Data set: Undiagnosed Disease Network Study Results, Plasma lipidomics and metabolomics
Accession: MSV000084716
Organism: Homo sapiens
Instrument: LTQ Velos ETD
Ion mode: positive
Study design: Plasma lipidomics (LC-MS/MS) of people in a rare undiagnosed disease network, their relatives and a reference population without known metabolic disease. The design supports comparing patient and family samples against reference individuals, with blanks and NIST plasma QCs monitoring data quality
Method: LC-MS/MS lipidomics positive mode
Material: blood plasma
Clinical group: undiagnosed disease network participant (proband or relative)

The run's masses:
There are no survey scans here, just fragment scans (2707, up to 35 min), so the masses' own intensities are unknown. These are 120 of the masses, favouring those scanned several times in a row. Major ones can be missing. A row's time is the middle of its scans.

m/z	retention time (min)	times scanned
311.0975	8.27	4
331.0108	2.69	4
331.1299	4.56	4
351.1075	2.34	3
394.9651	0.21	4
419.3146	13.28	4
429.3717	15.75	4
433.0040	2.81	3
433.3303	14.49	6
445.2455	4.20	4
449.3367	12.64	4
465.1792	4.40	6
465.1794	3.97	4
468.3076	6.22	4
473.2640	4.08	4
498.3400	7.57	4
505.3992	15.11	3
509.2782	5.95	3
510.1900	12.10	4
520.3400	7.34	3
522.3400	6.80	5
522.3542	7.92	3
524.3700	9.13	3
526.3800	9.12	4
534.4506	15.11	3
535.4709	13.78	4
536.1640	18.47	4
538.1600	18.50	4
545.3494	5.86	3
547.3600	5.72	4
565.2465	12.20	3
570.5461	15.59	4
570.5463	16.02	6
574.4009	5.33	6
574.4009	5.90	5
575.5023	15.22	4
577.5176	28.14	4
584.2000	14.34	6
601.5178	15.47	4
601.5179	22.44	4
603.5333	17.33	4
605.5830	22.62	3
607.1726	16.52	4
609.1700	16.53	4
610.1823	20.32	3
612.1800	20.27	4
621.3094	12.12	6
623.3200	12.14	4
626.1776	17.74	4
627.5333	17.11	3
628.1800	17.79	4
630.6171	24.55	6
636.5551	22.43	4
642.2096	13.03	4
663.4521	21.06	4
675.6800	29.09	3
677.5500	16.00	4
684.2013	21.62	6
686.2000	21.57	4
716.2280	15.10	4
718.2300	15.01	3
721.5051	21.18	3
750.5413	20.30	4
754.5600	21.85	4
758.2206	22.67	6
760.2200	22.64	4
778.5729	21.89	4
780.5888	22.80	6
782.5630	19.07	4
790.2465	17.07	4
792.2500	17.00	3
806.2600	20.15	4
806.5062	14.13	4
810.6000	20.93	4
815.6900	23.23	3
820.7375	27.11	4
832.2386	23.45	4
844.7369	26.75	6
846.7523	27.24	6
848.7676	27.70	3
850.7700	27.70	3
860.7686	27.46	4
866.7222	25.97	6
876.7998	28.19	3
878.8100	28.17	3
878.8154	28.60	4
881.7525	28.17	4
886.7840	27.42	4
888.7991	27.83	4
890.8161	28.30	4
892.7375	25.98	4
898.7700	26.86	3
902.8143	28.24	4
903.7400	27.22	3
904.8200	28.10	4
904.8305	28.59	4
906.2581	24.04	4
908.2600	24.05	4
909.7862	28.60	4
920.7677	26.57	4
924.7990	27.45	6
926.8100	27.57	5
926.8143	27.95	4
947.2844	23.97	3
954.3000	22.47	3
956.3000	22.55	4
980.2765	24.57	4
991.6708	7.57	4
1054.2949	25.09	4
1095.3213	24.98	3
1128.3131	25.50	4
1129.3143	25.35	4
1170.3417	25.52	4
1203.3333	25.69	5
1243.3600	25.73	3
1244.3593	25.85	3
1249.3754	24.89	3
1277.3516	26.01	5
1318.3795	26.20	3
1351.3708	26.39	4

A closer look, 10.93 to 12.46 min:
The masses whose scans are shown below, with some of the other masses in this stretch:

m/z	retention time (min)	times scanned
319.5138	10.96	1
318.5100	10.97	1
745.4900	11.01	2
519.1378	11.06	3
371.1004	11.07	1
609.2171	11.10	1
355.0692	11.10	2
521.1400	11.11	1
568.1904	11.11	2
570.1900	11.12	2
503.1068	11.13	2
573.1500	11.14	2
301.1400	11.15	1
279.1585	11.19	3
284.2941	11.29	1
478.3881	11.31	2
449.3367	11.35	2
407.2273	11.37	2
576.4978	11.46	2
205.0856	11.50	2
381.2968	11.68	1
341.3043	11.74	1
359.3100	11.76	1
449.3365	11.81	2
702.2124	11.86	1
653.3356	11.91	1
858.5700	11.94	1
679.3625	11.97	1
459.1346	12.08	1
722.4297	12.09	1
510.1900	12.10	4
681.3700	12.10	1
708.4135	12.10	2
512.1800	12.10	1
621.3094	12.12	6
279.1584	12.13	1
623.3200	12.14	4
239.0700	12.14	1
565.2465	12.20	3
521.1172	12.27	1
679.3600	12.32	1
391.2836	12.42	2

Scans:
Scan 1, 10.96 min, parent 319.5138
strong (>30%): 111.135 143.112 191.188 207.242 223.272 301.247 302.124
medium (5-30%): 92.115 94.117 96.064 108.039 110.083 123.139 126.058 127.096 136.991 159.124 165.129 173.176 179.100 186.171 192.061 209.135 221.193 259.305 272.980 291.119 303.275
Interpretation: No confident formula. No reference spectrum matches.

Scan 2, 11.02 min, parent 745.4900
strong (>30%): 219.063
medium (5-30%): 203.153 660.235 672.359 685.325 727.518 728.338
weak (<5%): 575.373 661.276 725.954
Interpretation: Tentative composition C44H65N4O6+. Another ion of the same compound would help confirm this. Estimated probability 0.55.
Peak assignments: 219.063 = C10H9N3O3+• | 575.373 = C37H51O5+

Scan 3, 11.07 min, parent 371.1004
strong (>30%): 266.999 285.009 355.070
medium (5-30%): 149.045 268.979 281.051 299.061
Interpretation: Likely siloxane background ion. A better scan would help confirm this. Estimated probability 0.93.

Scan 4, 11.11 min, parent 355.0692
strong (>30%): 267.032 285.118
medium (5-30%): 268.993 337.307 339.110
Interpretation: Likely siloxane background ion. A better scan would help confirm this. Estimated probability 0.93.

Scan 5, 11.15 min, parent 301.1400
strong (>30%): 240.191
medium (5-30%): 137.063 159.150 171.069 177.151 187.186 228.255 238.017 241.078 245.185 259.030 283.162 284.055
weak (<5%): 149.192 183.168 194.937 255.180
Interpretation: Tentative composition C16H22NaO4+. A better scan would help confirm this. Much of the strong signal is not assigned to this ion.

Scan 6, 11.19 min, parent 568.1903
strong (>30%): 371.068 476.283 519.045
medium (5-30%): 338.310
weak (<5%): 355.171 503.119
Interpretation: Likely siloxane background ion. A better scan would help confirm this. Estimated probability 0.93.

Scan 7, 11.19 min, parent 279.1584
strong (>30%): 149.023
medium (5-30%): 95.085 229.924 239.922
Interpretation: Likely formula C16H22O4 ([M+H]+, ion C16H23O4+). Estimated probability 0.91. Class: Benzene and substituted derivatives.
Peak assignments: 95.085 = C7H11+ | 149.023 = C8H5O3+

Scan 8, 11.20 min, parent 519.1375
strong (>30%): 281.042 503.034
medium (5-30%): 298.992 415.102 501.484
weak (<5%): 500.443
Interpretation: Likely siloxane background ion. A better scan would help confirm this. Estimated probability 0.93.

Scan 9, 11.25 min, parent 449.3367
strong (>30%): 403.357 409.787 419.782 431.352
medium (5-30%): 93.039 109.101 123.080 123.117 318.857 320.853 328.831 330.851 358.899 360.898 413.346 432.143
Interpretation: Tentative composition C26H45N2O4+. A better scan would help confirm this. Much of the strong signal is not assigned to this ion.

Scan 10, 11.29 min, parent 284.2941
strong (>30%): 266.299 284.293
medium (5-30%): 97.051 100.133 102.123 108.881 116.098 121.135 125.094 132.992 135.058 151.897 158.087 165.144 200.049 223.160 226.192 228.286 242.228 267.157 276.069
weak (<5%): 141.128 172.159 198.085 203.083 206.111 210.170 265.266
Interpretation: Small ions: 141.128 C9H17O+. No confident formula. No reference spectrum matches.

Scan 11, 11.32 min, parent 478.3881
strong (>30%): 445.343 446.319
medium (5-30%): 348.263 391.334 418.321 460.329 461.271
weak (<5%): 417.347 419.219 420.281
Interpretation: Tentative composition C29H52NO4+. A better scan would help confirm this. Much of the strong signal is not assigned to this ion.

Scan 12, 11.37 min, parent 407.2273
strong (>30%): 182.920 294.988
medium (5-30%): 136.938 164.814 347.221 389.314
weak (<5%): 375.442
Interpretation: Tentative composition C20H39O4S2+. A better scan would help confirm this. Much of the strong signal is not assigned to this ion.

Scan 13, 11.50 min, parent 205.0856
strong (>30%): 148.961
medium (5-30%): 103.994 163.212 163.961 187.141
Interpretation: Ion formula C12H13O3+; adduct and structure open. May be an in-source fragment. Much of the strong signal is not assigned to this ion.

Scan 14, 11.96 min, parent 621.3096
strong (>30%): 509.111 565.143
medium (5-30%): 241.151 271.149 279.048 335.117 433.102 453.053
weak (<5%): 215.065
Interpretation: Ion formula C33H51O7P2+; adduct and structure open. A better scan would help confirm this. Much of the strong signal is not assigned to this ion.

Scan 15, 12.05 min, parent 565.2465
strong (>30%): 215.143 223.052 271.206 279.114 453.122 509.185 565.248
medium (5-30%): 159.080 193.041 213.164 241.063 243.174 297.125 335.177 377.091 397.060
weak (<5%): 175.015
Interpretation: Tentative composition C29H43O7P2+. Estimated probability 0.58.
Peak assignments: 159.080 = C11H11O+ | 175.015 = C6H8O4P+ | 213.164 = C16H21+ | 215.143 = C15H19O+ | 223.052 = C11H12O3P+ | 241.063 = C11H14O4P+ | 243.174 = C17H23O+ | 271.206 = C19H27O+ | 279.114 = C15H20O3P+ | 297.125 = C15H22O4P+ | 335.177 = C19H28O3P+ | 377.091 = C15H23O7P2+ | 397.060 = C17H19O7P2+ | 453.122 = C21H27O7P2+ | 509.185 = C25H35O7P2+ (C4H8 lost) | 565.248 = C29H43O7P2+ precursor

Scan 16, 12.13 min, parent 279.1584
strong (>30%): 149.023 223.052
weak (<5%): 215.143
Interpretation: Tentatively Dibutyl phthalate, CCCCOC(=O)c1ccccc1C(=O)OCCCC or a related isomer (C16H22O4, [M+H]+). Estimated probability 0.60. Class: Benzene and substituted derivatives.
Peak assignments: 149.023 = C8H5O3+ | 215.143 = C15H19O+ (CH2O2 + H2O lost)

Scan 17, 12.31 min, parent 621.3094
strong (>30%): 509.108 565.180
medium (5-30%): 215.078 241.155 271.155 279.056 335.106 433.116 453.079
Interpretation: Ion formula C33H51O7P2+; adduct and structure open. A better scan would help confirm this. Much of the strong signal is not assigned to this ion.

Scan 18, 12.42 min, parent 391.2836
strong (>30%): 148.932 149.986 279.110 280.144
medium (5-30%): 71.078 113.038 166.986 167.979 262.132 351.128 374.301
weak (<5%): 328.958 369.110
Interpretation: Tentative composition C24H39O4+. A better scan would help confirm this. Much of the strong signal is not assigned to this ion.

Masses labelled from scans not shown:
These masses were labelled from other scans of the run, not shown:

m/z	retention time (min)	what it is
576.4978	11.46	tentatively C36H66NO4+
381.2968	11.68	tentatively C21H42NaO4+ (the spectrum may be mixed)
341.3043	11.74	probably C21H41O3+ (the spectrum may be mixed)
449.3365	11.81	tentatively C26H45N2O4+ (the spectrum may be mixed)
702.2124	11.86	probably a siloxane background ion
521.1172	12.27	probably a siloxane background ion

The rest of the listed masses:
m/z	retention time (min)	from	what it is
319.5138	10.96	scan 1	unknown
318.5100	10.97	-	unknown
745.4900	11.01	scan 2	tentatively C44H65N4O6+
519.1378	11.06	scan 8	probably a siloxane background ion
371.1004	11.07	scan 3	probably a siloxane background ion
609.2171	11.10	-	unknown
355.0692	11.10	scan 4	probably a siloxane background ion
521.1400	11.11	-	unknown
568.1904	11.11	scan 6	probably a siloxane background ion
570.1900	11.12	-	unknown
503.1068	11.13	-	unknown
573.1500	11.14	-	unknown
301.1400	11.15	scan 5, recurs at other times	tentatively C16H22NaO4+ (the spectrum may be mixed) (perhaps background, or a peak's tail)
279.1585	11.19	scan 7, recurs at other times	probably C16H22O4 [M+H]+ (perhaps background, or a peak's tail)
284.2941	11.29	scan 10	unknown
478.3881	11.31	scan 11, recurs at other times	tentatively C29H52NO4+ (the spectrum may be mixed) (perhaps background, or a peak's tail)
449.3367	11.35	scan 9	tentatively C26H45N2O4+ (the spectrum may be mixed)
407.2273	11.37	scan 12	tentatively C20H39O4S2+ (the spectrum may be mixed)
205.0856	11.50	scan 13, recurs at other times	probably C12H13O3+ (the spectrum may be mixed) (perhaps background, or a peak's tail)
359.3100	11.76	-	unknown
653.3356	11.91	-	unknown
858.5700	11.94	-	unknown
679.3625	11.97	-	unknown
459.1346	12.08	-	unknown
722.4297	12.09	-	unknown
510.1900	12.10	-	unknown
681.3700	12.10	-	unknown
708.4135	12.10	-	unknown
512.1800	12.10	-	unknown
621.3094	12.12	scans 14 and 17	probably C33H51O7P2+ (the spectrum may be mixed)
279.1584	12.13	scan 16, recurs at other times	tentatively Dibutyl phthalate or an isomer, C16H22O4 [M+H]+, usually a lab contaminant (perhaps background, or a peak's tail)
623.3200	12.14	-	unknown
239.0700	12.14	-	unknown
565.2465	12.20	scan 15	tentatively C29H43O7P2+
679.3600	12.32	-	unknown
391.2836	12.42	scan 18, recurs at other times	tentatively C24H39O4+ (the spectrum may be mixed) (perhaps background, or a peak's tail)